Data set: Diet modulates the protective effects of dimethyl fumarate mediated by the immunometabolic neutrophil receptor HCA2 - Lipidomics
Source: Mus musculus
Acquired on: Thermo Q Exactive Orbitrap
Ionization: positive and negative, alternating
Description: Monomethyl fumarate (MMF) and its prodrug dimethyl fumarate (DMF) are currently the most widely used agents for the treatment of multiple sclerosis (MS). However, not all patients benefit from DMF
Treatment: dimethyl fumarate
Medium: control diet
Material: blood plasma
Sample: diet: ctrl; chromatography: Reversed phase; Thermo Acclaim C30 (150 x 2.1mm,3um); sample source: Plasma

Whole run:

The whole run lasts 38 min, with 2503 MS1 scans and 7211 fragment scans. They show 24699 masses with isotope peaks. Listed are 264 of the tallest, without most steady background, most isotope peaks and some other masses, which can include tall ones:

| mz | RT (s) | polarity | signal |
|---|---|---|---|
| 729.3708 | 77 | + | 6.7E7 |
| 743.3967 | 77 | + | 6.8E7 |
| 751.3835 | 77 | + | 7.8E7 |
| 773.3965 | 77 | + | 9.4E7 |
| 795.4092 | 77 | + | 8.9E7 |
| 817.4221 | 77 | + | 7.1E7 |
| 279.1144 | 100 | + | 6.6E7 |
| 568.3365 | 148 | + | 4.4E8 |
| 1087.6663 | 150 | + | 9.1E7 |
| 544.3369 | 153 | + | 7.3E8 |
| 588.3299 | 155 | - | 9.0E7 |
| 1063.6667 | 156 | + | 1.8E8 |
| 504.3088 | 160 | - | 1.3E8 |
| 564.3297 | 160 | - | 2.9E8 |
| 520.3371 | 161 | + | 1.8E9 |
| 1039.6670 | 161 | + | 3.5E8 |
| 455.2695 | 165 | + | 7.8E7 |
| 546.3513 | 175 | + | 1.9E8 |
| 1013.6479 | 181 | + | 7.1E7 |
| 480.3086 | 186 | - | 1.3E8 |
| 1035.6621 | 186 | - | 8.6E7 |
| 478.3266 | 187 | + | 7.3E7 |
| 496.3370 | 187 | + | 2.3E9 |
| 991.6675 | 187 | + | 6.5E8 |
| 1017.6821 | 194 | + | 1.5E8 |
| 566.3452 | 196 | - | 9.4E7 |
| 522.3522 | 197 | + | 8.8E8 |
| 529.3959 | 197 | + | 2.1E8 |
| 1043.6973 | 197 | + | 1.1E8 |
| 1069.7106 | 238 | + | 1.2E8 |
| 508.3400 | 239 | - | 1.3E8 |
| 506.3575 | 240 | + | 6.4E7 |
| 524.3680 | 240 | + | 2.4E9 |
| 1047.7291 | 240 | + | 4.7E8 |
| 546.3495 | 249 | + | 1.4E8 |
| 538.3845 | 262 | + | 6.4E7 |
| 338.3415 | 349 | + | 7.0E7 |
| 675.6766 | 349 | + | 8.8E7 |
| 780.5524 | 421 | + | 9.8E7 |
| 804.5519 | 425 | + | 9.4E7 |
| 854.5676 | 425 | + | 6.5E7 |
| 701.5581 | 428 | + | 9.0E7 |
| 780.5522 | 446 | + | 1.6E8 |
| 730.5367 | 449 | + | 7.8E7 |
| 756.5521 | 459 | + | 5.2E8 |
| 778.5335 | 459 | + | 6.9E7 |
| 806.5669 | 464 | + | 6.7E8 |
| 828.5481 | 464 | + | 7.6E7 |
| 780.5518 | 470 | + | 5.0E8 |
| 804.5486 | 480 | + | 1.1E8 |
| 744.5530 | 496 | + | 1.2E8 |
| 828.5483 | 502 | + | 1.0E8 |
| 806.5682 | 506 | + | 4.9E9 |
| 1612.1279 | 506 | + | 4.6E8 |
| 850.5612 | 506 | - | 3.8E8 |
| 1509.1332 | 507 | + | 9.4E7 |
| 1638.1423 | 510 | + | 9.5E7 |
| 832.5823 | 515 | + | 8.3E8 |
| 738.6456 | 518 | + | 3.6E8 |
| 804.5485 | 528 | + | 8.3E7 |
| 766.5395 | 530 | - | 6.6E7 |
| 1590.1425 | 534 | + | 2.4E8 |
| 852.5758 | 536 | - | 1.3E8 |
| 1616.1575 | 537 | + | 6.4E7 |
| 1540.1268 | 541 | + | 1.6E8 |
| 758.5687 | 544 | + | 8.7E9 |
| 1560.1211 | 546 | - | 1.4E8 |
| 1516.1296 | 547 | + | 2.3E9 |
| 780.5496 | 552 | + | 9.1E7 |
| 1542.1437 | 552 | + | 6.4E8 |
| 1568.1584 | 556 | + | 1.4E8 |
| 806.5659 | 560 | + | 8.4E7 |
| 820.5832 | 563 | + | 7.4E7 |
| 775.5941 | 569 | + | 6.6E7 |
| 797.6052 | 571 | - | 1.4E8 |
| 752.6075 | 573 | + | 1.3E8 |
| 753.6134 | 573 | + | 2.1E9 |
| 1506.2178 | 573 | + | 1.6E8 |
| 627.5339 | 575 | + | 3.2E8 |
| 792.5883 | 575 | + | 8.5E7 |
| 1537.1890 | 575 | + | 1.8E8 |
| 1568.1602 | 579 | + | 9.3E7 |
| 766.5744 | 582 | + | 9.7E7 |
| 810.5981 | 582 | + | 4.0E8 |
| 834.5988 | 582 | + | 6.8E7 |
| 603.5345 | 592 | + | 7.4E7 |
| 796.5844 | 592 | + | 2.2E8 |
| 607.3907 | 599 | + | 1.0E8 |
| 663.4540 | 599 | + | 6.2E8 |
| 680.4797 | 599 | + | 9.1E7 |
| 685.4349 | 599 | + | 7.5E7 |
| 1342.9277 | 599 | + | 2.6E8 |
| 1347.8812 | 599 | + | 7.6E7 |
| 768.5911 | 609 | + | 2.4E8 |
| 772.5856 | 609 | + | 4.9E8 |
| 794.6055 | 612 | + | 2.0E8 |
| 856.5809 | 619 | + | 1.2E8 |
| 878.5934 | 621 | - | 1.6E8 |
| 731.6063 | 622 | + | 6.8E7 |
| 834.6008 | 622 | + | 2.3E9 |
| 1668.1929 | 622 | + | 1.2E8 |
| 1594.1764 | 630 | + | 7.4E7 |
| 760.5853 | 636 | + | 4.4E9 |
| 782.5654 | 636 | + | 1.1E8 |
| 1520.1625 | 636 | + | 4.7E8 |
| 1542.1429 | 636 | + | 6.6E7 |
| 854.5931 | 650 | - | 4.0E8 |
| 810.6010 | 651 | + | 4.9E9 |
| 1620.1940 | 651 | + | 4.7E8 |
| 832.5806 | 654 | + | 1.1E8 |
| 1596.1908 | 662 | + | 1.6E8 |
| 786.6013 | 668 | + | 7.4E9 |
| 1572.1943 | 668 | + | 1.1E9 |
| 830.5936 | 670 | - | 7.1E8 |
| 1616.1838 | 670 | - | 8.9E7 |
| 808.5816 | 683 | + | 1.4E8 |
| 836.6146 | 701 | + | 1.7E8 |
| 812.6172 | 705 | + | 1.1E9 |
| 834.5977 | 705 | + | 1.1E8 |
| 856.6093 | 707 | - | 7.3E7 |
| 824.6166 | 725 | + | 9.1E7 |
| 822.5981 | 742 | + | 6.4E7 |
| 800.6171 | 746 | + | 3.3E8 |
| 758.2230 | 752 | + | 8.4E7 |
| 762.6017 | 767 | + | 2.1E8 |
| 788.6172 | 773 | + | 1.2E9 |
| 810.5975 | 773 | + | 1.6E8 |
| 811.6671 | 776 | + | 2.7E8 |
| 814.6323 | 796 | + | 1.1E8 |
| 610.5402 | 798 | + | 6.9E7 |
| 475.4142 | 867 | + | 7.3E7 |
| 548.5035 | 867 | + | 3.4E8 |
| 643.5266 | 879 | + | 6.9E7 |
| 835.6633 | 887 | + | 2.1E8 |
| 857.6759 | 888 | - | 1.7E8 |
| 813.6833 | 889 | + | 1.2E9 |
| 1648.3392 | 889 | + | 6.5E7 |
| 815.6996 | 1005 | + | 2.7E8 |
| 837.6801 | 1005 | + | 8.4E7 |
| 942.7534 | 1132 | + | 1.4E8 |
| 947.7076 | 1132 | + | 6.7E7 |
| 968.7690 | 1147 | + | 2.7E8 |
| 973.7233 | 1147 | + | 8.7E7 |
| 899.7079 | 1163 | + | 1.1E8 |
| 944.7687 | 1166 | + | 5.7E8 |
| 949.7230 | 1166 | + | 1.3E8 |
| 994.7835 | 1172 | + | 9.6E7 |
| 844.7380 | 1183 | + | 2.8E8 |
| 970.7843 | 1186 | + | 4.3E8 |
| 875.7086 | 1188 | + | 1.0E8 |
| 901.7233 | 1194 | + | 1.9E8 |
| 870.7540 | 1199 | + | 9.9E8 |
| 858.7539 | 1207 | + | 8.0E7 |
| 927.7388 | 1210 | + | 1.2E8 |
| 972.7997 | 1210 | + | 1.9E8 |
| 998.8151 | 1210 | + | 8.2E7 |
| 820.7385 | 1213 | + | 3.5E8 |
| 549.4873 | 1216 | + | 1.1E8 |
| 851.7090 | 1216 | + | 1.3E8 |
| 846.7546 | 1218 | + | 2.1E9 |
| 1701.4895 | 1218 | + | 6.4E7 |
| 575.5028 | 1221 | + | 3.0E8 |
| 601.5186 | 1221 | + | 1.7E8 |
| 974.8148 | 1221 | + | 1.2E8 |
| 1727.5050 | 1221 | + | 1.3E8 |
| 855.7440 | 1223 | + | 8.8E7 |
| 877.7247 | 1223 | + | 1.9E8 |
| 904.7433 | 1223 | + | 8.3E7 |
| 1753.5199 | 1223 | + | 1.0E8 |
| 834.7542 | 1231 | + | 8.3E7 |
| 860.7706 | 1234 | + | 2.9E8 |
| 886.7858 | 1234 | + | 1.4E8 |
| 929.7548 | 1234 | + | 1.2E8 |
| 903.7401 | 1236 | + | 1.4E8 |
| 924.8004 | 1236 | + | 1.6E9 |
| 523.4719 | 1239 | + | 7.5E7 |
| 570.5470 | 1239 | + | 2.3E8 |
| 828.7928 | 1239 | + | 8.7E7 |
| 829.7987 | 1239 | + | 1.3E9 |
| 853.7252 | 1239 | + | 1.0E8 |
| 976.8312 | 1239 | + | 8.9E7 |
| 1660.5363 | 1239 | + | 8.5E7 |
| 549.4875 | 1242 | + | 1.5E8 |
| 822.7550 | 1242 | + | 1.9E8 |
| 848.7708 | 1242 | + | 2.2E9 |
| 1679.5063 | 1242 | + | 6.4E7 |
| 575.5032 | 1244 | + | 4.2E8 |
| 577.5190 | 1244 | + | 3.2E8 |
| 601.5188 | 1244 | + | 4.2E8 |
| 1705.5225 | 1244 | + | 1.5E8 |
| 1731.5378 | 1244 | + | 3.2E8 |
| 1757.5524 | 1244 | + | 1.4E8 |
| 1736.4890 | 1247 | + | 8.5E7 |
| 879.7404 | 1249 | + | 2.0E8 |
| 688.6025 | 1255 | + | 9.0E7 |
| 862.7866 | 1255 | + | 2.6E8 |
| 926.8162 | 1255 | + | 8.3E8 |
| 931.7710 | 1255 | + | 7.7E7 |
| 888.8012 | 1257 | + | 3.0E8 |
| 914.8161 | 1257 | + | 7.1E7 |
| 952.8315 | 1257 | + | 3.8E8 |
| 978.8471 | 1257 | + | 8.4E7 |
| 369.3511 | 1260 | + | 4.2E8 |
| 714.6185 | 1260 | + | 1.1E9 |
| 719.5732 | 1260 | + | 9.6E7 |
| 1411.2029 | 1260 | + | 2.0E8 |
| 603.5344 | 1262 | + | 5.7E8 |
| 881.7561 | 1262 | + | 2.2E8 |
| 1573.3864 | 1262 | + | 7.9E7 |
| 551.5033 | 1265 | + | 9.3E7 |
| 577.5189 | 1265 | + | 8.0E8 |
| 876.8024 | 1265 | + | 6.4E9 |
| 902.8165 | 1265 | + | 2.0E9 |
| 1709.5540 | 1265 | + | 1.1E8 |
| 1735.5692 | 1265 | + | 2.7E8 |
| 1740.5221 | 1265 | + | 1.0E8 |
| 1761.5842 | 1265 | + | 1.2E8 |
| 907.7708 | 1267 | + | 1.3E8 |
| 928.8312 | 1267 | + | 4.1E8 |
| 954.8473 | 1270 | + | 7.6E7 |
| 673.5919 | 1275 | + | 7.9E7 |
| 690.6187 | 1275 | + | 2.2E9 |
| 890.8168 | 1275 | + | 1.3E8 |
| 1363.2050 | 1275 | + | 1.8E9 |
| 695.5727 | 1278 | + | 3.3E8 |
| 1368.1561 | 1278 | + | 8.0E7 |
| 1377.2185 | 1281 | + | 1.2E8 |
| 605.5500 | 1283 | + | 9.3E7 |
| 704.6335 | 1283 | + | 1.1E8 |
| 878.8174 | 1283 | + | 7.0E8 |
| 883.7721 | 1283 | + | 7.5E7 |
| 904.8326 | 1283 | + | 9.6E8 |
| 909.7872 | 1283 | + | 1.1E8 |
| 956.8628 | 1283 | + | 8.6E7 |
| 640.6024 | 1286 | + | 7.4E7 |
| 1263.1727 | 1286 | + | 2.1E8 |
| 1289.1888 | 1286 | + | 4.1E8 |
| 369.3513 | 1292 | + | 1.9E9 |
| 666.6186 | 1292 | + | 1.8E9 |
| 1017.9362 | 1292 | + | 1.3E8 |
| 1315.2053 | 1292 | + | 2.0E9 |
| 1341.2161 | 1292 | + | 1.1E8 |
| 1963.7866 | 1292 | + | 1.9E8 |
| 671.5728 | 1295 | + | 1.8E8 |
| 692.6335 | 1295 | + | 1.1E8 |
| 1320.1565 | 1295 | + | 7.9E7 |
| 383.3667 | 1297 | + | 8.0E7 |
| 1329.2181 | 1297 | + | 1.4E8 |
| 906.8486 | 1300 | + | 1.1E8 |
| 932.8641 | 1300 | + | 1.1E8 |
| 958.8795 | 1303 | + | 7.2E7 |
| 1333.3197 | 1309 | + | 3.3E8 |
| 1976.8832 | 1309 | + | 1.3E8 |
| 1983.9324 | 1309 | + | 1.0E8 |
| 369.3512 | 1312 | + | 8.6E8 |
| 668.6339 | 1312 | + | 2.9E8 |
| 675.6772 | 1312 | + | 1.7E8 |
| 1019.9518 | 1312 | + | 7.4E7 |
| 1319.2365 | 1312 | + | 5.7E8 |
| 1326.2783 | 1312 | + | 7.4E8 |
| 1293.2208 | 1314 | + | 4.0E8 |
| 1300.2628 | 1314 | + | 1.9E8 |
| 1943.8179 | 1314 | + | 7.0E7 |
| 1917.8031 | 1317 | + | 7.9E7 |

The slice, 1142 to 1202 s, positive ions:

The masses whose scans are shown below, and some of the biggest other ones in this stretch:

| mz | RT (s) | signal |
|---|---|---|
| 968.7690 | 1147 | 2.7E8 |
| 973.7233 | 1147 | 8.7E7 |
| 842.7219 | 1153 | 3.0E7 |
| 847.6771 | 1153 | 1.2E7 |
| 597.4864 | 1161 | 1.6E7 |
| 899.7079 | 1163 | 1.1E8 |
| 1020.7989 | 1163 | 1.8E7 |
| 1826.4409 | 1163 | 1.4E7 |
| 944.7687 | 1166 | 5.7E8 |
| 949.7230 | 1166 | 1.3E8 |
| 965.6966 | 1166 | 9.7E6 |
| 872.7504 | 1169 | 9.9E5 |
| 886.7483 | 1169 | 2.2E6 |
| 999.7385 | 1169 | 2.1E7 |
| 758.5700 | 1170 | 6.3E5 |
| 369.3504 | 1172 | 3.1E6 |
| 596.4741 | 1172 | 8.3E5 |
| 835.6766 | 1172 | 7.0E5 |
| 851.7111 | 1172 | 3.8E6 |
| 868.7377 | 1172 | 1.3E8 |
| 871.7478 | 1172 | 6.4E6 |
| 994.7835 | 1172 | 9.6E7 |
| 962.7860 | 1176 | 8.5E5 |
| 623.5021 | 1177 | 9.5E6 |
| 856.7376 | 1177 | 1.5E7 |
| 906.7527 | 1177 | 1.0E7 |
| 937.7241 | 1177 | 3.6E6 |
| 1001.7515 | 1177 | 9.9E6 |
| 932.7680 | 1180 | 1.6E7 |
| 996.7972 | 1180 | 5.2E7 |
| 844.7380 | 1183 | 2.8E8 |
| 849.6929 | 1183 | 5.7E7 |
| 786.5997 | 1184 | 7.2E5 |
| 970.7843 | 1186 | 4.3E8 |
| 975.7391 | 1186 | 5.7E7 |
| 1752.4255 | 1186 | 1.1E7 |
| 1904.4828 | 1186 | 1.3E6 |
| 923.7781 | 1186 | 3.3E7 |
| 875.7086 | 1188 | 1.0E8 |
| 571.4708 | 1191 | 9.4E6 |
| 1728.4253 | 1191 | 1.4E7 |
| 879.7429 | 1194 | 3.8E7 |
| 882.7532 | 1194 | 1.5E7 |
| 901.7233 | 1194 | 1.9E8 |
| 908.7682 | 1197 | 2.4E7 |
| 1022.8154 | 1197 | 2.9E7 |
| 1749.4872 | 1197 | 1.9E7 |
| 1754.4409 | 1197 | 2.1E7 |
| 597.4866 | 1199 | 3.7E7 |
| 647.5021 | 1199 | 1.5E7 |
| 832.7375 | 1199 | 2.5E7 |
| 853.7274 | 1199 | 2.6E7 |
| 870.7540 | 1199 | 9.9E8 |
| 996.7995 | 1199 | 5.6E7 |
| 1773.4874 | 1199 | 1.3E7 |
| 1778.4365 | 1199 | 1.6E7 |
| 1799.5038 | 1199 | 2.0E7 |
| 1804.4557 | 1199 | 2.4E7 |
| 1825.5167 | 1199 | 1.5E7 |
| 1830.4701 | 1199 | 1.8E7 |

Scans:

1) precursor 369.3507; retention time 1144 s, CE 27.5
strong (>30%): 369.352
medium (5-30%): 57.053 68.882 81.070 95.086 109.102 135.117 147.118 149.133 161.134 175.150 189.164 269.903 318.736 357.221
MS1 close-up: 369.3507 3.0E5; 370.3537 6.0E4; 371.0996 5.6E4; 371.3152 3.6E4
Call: Ion formula C27H45+; adduct and structure open. Confidence 1.00. Class: Steroids and steroid derivatives.
Peak assignments: m/z 369.352 C27H45+ (precursor); m/z 189.164 C14H21+ (loss of C13H24); m/z 175.150 C13H19+ (loss of C14H26); m/z 161.134 C12H17+; m/z 149.133 C11H17+; m/z 147.118 C11H15+; m/z 135.117 C10H15+; m/z 109.102 C8H13+; m/z 95.086 C7H11+; m/z 81.070 C6H9+
Possible structures (probability): Cholestan-3-One, CC(C)CCCC(C)C1CCC2C3CCC4CC(=O)CCC4(C)C3CCC12C as [M+H-H2O]+ 14%; 5-beta-cholestan-3-beta,6-beta-diol, CC(C)CCCC(C)C1CCC2C3CC(O)C4CC(O)CCC4(C)C3CCC12C as [M+H-2H2O]+ 5%; CC(C)CCCC(C)C1CCC2C3CCC4CC(O)CC(O)C4(C)C3CCC12C as [M+H-2H2O]+ 5%; 5alpha-Hydroxycholesterol, CC(C)CCCC(C)C1CCC2C3CCC4(O)CC(O)CCC4(C)C3CCC12C as [M+H-2H2O]+ 3%; 5beta-cholestane-3alpha,7alpha-diol, CC(C)CCCC(C)C1CCC2C3C(O)CC4CC(O)CCC4(C)C3CCC12C as [M+H-2H2O]+ 3%; something else 70%

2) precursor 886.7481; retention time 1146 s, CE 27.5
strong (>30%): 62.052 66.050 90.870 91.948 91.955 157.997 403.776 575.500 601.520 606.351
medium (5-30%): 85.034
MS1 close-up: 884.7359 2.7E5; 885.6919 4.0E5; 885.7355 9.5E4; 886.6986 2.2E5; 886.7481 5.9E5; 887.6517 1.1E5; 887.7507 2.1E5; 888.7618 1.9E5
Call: Ion formula C55H100NO7+; adduct and structure open. A better scan would help confirm this. Much of the strong signal is not assigned to this ion.

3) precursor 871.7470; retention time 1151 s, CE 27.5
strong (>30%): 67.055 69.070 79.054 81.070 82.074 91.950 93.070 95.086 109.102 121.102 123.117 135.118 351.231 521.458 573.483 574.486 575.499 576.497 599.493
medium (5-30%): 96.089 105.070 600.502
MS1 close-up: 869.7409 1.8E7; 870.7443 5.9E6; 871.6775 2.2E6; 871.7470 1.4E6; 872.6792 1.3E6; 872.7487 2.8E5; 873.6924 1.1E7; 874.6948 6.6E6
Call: Tentative composition C54H99N2O6+. This ion alone may not settle the call. Confidence 0.68. The spectrum may be mixed.
Peak assignments: m/z 600.502 C38H66NO4+; m/z 599.493 C38H65NO4+•; m/z 576.497 C36H66NO4+; m/z 575.499 C32H67N2O6+; m/z 574.486 C36H64NO4+; m/z 573.483 C32H65N2O6+; m/z 521.458 C33H61O4+; m/z 135.118 C10H15+; m/z 123.117 C9H15+; m/z 121.102 C9H13+; m/z 109.102 C8H13+; m/z 105.070 C8H9+; m/z 95.086 C7H11+; m/z 93.070 C7H9+; m/z 81.070 C6H9+; m/z 79.054 C6H7+; m/z 69.070 C5H9+; m/z 67.055 C5H7+

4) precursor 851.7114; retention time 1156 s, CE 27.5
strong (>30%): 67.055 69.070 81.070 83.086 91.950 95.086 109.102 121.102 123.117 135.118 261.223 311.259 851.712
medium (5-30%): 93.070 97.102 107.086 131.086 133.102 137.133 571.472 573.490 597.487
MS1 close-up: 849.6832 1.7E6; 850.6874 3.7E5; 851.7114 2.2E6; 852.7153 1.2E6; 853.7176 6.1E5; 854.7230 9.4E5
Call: Tentative composition C55H95O6+. Confidence 0.84. Class: Glycerolipids. A better scan would help confirm this.
Peak assignments: m/z 851.712 C55H95O6+ (precursor); m/z 597.487 C39H65O4+; m/z 573.490 C37H65O4+; m/z 571.472 C37H63O4+; m/z 311.259 C19H35O3+; m/z 261.223 C18H29O+; m/z 137.133 C10H17+; m/z 135.118 C10H15+; m/z 133.102 C10H13+; m/z 131.086 C10H11+; m/z 123.117 C9H15+; m/z 121.102 C9H13+; m/z 109.102 C8H13+; m/z 107.086 C8H11+; m/z 97.102 C7H13+; m/z 95.086 C7H11+; m/z 93.070 C7H9+; m/z 83.086 C6H11+; m/z 81.070 C6H9+; m/z 69.070 C5H9+; m/z 67.055 C5H7+

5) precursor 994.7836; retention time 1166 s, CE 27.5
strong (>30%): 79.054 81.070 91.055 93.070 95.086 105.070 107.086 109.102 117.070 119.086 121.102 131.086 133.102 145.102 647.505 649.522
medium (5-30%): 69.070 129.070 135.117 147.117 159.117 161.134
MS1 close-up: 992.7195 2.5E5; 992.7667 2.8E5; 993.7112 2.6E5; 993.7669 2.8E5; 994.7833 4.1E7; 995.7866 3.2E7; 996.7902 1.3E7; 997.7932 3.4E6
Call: Tentative composition C65H104NO6+.
Peak assignments: m/z 649.522 C43H69O4+; m/z 647.505 C43H67O4+; m/z 161.134 C12H17+; m/z 159.117 C12H15+; m/z 147.117 C11H15+; m/z 145.102 C11H13+; m/z 135.117 C10H15+; m/z 133.102 C10H13+; m/z 131.086 C10H11+; m/z 129.070 C10H9+; m/z 121.102 C9H13+; m/z 119.086 C9H11+; m/z 117.070 C9H9+; m/z 109.102 C8H13+; m/z 107.086 C8H11+; m/z 105.070 C8H9+; m/z 95.086 C7H11+; m/z 93.070 C7H9+; m/z 91.055 C7H7+; m/z 81.070 C6H9+; m/z 79.054 C6H7+; m/z 69.070 C5H9+

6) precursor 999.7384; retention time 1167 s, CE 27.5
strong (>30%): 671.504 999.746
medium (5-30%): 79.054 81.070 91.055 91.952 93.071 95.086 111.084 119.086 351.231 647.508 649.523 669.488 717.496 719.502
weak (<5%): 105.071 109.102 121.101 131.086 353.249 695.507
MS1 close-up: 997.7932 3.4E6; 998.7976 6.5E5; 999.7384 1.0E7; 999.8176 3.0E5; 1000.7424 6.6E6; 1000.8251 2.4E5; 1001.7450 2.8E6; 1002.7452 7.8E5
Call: Ion C65H100NaO6+, likely [M+Na]+ of C65H100O6; structure open. Confidence 0.92. Class: Glycerolipids.
Peak assignments: m/z 999.746 C65H100NaO6+ (precursor); m/z 647.508 C43H67O4+; m/z 131.086 C10H11+; m/z 121.101 C9H13+; m/z 119.086 C9H11+; m/z 109.102 C8H13+; m/z 105.071 C8H9+; m/z 95.086 C7H11+; m/z 93.071 C7H9+; m/z 91.055 C7H7+; m/z 81.070 C6H9+; m/z 79.054 C6H7+

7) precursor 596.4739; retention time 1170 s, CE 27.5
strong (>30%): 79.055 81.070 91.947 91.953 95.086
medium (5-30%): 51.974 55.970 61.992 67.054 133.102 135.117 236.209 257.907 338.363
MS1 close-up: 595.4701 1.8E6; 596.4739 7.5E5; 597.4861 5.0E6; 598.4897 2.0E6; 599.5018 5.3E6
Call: Low-mass fragments fit 135.117 C10H15+, 133.102 C10H13+, 95.086 C7H11+, 81.070 C6H9+, 79.055 C6H7+, 67.054 C5H7+.

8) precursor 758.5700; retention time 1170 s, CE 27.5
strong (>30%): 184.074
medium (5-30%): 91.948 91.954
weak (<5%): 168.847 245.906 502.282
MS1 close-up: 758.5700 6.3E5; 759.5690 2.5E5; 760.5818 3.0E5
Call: Fragments are those of a phosphatidylcholine. Mass fits PC 34:2, C42H80NO8P, as [M+H]+.
Peak assignments: m/z 184.074 C5H15NO4P+

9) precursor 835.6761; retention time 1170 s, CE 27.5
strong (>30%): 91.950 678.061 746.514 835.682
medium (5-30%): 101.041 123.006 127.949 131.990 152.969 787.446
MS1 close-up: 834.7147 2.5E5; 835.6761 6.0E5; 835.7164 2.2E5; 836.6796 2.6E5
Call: Tentative composition C52H92NaO6+. This ion alone may not settle the call. Much of the strong signal is not assigned to this ion.

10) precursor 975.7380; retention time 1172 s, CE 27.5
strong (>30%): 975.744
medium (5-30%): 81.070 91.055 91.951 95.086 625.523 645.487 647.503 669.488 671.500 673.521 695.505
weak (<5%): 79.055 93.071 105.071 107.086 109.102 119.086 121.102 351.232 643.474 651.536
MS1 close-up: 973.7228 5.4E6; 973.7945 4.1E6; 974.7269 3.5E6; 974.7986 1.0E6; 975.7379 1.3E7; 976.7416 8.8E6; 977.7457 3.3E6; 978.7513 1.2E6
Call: Tentative composition C63H100NaO6+.
Peak assignments: m/z 975.744 C63H100NaO6+ (precursor); m/z 671.500 C43H68NaO4+; m/z 121.102 C9H13+; m/z 119.086 C9H11+; m/z 109.102 C8H13+; m/z 107.086 C8H11+; m/z 105.071 C8H9+; m/z 95.086 C7H11+; m/z 93.071 C7H9+; m/z 91.055 C7H7+; m/z 81.070 C6H9+; m/z 79.055 C6H7+

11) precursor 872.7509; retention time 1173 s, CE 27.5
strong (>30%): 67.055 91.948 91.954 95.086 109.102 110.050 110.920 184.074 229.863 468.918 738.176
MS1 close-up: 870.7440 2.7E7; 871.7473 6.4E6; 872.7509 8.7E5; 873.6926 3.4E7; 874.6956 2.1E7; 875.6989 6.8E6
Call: Lipid: PC O-43:1 (C51H102NO7P, [M+H]+). Only the total of carbons and double bonds is known.
Peak assignments: m/z 184.074 C5H15NO4P+; m/z 109.102 C8H13+; m/z 95.086 C7H11+; m/z 67.055 C5H7+

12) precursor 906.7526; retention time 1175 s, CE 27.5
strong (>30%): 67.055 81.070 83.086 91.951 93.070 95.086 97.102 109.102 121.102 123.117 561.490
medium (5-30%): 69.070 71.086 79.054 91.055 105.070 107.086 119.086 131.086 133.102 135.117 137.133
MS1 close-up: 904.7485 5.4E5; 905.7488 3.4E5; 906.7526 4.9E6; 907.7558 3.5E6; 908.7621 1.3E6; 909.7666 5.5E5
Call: Tentative composition C58H100NO6+.
Peak assignments: m/z 561.490 C36H65O4+; m/z 137.133 C10H17+; m/z 135.117 C10H15+; m/z 133.102 C10H13+; m/z 131.086 C10H11+; m/z 123.117 C9H15+; m/z 121.102 C9H13+; m/z 119.086 C9H11+; m/z 109.102 C8H13+; m/z 107.086 C8H11+; m/z 105.070 C8H9+; m/z 97.102 C7H13+; m/z 95.086 C7H11+; m/z 93.070 C7H9+; m/z 91.055 C7H7+; m/z 83.086 C6H11+; m/z 81.070 C6H9+; m/z 79.054 C6H7+; m/z 71.086 C5H11+; m/z 69.070 C5H9+; m/z 67.055 C5H7+

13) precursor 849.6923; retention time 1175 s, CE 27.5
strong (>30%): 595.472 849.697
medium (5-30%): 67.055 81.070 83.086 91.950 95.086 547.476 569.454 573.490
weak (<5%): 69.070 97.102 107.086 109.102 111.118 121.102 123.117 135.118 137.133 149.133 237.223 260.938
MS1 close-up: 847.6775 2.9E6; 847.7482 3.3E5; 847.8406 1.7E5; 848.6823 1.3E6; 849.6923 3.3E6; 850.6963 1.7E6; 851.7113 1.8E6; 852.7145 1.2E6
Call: Tentative composition C53H94NaO6+.
Peak assignments: m/z 849.697 C53H94NaO6+ (precursor); m/z 569.454 C35H62NaO4+; m/z 237.223 C16H29O+; m/z 149.133 C11H17+; m/z 137.133 C10H17+; m/z 135.118 C10H15+; m/z 123.117 C9H15+; m/z 121.102 C9H13+; m/z 111.118 C8H15+; m/z 109.102 C8H13+; m/z 107.086 C8H11+; m/z 97.102 C7H13+; m/z 95.086 C7H11+; m/z 83.086 C6H11+; m/z 81.070 C6H9+; m/z 69.070 C5H9+; m/z 67.055 C5H7+

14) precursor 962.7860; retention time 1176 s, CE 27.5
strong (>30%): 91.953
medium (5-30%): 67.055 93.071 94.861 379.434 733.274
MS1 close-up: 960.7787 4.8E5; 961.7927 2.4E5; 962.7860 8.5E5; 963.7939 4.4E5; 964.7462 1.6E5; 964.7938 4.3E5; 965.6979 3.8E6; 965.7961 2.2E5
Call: Low-mass fragments fit 93.071 C7H9+, 67.055 C5H7+.

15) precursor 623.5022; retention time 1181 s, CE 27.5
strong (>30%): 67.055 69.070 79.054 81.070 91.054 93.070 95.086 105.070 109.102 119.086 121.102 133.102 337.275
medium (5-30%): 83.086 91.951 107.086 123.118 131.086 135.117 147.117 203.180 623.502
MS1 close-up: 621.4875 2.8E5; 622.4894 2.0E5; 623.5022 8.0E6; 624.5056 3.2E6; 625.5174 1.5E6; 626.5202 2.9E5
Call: Ion formula C41H67O4+; adduct and structure open. Confidence 0.97. Class: Glycerolipids.
Peak assignments: m/z 623.502 C41H67O4+ (precursor); m/z 337.275 C21H37O3+; m/z 203.180 C15H23+; m/z 147.117 C11H15+; m/z 135.117 C10H15+; m/z 133.102 C10H13+; m/z 131.086 C10H11+; m/z 123.118 C9H15+; m/z 121.102 C9H13+; m/z 119.086 C9H11+; m/z 109.102 C8H13+; m/z 107.086 C8H11+; m/z 105.070 C8H9+; m/z 95.086 C7H11+; m/z 93.070 C7H9+; m/z 91.054 C7H7+; m/z 83.086 C6H11+; m/z 81.070 C6H9+; m/z 79.054 C6H7+; m/z 69.070 C5H9+; m/z 67.055 C5H7+

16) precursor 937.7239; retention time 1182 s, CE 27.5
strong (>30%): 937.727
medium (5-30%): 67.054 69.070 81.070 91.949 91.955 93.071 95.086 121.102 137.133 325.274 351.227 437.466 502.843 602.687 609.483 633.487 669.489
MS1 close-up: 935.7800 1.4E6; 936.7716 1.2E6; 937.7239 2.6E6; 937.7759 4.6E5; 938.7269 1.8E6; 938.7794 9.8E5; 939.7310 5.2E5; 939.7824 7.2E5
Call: Tentative composition C60H98NaO6+.
Peak assignments: m/z 937.727 C60H98NaO6+ (precursor); m/z 609.483 C38H66NaO4+; m/z 137.133 C10H17+; m/z 121.102 C9H13+; m/z 95.086 C7H11+; m/z 93.071 C7H9+; m/z 81.070 C6H9+; m/z 69.070 C5H9+; m/z 67.054 C5H7+

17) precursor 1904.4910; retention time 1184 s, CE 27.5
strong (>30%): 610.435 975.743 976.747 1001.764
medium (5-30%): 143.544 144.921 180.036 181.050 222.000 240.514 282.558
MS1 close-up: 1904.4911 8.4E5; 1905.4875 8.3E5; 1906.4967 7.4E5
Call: Tentative composition C124H200NaO12+. This ion alone may not settle the call. Much of the strong signal is not assigned to this ion.

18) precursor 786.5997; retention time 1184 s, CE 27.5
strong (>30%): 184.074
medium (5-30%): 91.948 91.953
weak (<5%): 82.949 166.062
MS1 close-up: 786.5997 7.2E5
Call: phosphatidylcholine; PC 36:2; C44H84NO8P; [M+H]+. Sum composition; the individual chains are not resolved.
Peak assignments: m/z 184.074 C5H15NO4P+

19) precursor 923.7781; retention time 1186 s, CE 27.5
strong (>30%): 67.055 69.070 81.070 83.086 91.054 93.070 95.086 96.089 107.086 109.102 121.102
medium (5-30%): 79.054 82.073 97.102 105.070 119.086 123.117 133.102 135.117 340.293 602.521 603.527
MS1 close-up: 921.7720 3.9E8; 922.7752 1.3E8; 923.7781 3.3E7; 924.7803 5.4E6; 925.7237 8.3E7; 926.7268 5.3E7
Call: Ion formula C58H103N2O6+; adduct and structure open. This ion alone may not settle the call. Confidence 0.91.
Peak assignments: m/z 603.527 C41H67N2O+; m/z 135.117 C10H15+; m/z 133.102 C10H13+; m/z 123.117 C9H15+; m/z 121.102 C9H13+; m/z 119.086 C9H11+; m/z 109.102 C8H13+; m/z 107.086 C8H11+; m/z 105.070 C8H9+; m/z 97.102 C7H13+; m/z 95.086 C7H11+; m/z 93.070 C7H9+; m/z 91.054 C7H7+; m/z 83.086 C6H11+; m/z 81.070 C6H9+; m/z 79.054 C6H7+; m/z 69.070 C5H9+; m/z 67.055 C5H7+

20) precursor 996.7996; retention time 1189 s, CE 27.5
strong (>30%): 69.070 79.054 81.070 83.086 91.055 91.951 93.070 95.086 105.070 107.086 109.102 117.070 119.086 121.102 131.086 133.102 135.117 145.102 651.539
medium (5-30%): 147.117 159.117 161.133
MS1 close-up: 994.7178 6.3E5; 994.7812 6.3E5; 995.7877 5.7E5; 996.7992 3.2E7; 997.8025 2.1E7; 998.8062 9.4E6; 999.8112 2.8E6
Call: Ion formula C65H106NO6+; adduct and structure open. Confidence 1.00. Class: Glycerolipids.
Peak assignments: m/z 651.539 C43H71O4+; m/z 161.133 C12H17+; m/z 159.117 C12H15+; m/z 147.117 C11H15+; m/z 145.102 C11H13+; m/z 135.117 C10H15+; m/z 133.102 C10H13+; m/z 131.086 C10H11+; m/z 121.102 C9H13+; m/z 119.086 C9H11+; m/z 117.070 C9H9+; m/z 109.102 C8H13+; m/z 107.086 C8H11+; m/z 105.070 C8H9+; m/z 95.086 C7H11+; m/z 93.070 C7H9+; m/z 91.055 C7H7+; m/z 83.086 C6H11+; m/z 81.070 C6H9+; m/z 79.054 C6H7+; m/z 69.070 C5H9+

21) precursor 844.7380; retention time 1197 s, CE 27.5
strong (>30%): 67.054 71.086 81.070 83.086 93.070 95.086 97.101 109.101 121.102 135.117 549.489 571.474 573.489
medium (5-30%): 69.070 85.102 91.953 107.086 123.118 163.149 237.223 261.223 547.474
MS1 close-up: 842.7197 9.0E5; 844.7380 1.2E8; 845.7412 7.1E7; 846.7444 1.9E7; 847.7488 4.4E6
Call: [M+NH4]+ of TG 50:4, C53H94O6 (rule-based lipid annotation). Sum composition; the individual chains are not resolved.
Peak assignments: m/z 573.489 C37H65O4+; m/z 571.474 C37H63O4+; m/z 549.489 C35H65O4+; m/z 547.474 C35H63O4+; m/z 261.223 C18H29O+; m/z 237.223 C16H29O+; m/z 163.149 C12H19+; m/z 135.117 C10H15+; m/z 123.118 C9H15+; m/z 121.102 C9H13+; m/z 109.101 C8H13+; m/z 107.086 C8H11+; m/z 97.101 C7H13+; m/z 95.086 C7H11+; m/z 93.070 C7H9+; m/z 85.102 C6H13+; m/z 83.086 C6H11+; m/z 81.070 C6H9+; m/z 71.086 C5H11+; m/z 69.070 C5H9+; m/z 67.054 C5H7+

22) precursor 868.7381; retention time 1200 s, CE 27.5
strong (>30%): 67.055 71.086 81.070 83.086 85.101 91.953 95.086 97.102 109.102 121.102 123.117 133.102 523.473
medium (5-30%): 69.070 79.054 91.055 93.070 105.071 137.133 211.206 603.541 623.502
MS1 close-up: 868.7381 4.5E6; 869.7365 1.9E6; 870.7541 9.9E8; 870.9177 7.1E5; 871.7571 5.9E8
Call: Ion formula C55H98NO6+; adduct and structure open. Confidence 1.00. Class: Glycerolipids.
Peak assignments: m/z 623.502 C41H67O4+; m/z 523.473 C33H63O4+; m/z 211.206 C14H27O+; m/z 137.133 C10H17+; m/z 133.102 C10H13+; m/z 123.117 C9H15+; m/z 121.102 C9H13+; m/z 109.102 C8H13+; m/z 105.071 C8H9+; m/z 97.102 C7H13+; m/z 95.086 C7H11+; m/z 93.070 C7H9+; m/z 91.055 C7H7+; m/z 85.101 C6H13+; m/z 83.086 C6H11+; m/z 81.070 C6H9+; m/z 79.054 C6H7+; m/z 71.086 C5H11+; m/z 69.070 C5H9+; m/z 67.055 C5H7+

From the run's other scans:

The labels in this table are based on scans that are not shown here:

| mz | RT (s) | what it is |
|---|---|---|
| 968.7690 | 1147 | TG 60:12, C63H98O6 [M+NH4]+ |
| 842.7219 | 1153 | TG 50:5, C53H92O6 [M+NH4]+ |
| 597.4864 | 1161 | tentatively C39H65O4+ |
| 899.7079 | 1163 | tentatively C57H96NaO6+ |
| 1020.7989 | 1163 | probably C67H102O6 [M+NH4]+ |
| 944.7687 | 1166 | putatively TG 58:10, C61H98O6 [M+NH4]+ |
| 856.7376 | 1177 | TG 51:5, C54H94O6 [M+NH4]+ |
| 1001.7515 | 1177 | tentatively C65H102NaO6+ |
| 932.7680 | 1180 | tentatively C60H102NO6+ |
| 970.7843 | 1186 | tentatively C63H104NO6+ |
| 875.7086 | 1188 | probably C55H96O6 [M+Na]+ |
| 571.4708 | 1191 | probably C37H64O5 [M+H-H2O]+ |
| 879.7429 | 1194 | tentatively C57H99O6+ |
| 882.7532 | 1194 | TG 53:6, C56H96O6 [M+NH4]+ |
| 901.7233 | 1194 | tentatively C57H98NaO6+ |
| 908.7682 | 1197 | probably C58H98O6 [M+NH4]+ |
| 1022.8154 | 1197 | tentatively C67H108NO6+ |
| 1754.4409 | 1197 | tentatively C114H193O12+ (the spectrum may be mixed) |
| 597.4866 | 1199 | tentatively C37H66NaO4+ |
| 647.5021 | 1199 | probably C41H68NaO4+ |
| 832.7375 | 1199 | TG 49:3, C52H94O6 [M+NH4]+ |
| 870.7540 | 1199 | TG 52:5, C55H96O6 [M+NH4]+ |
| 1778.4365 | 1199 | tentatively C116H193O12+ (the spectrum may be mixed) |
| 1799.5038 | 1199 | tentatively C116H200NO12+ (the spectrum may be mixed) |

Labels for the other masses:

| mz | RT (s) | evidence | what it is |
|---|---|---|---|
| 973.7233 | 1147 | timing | probably [M+Na]+ of the molecule that gives 968.7690 (TG 60:12) |
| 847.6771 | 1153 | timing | probably [M+Na]+ of the molecule that gives 842.7219 (TG 50:5) |
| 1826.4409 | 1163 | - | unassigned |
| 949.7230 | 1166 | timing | probably [M+Na]+ of the molecule that gives 944.7687 (putatively TG 58:10) |
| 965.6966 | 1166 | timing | probably [M+K]+ of the molecule that gives 944.7687 (putatively TG 58:10) |
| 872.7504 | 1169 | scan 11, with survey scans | probably an isotope peak of 868.7377, and not the ion that its scan alone suggests |
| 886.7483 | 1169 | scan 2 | probably C55H100NO7+ (the spectrum may be mixed) |
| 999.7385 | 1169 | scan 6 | probably C65H100O6 [M+Na]+ |
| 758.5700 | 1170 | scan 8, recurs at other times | PC 34:2, C42H80NO8P [M+H]+ (perhaps background, or a peak's tail) |
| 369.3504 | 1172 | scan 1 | C27H45+ |
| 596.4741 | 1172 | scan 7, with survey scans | probably an isotope peak of 595.4705 |
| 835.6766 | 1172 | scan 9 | tentatively C52H92NaO6+ (the spectrum may be mixed) |
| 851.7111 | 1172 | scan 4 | tentatively C55H95O6+ |
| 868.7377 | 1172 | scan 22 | C55H98NO6+ |
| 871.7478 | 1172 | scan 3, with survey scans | probably an isotope peak of 868.7377, and not the ion that its scan alone suggests |
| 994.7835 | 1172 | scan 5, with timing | probably [M+NH4]+ of the molecule that gives 999.7385 (C65H100O6) |
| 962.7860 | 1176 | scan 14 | unassigned |
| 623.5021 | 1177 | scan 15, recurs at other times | C41H67O4+ (perhaps background, or a peak's tail) |
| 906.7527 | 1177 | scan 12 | tentatively C58H100NO6+ |
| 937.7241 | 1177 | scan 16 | tentatively C60H98NaO6+ |
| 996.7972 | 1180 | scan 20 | C65H106NO6+ |
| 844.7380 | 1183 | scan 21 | TG 50:4, C53H94O6 [M+NH4]+ |
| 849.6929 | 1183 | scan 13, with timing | probably [M+Na]+ of the molecule that gives 844.7380 (TG 50:4) |
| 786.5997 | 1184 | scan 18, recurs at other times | PC 36:2, C44H84NO8P [M+H]+ (perhaps background, or a peak's tail) |
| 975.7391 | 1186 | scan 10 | tentatively C63H100NaO6+ |
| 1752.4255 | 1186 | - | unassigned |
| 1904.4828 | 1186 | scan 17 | tentatively C124H200NaO12+ (the spectrum may be mixed) |
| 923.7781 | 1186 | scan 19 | probably C58H103N2O6+ |
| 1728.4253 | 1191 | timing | probably [2M+Na]+ of the molecule that gives 875.7086 (C55H96O6) |
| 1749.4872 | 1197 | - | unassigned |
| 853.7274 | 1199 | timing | probably [M+H]+ of the molecule that gives 870.7540 (TG 52:5) |
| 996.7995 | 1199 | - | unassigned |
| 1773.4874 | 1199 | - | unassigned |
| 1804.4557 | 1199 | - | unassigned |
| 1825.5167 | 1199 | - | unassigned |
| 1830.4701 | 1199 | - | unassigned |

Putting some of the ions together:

- At 1147 s, 2 masses probably come from one molecule, TG 60:12 (C63H98O6): 968.7690 [M+NH4]+ and 973.7233 [M+Na]+.
- At 1153 s, 2 masses probably come from one molecule, TG 50:5 (C53H92O6): 842.7219 [M+NH4]+ and 847.6771 [M+Na]+.
- At 1166 s, 3 masses probably come from one molecule, putatively TG 58:10 (C61H98O6): 944.7687 [M+NH4]+, 949.7230 [M+Na]+ and 965.6966 [M+K]+.
- At 1169 s, 2 masses probably come from one molecule, C65H100O6: 999.7385 [M+Na]+ and 994.7835 [M+NH4]+.
- At 1183 s, 2 masses probably come from one molecule, TG 50:4 (C53H94O6): 844.7380 [M+NH4]+ and 849.6929 [M+Na]+.
- At 1188 s, 2 masses probably come from one molecule, C55H96O6: 875.7086 [M+Na]+ and 1728.4253 [2M+Na]+.
- At 1199 s, 2 masses probably come from one molecule, TG 52:5 (C55H96O6): 870.7540 [M+NH4]+ and 853.7274 [M+H]+.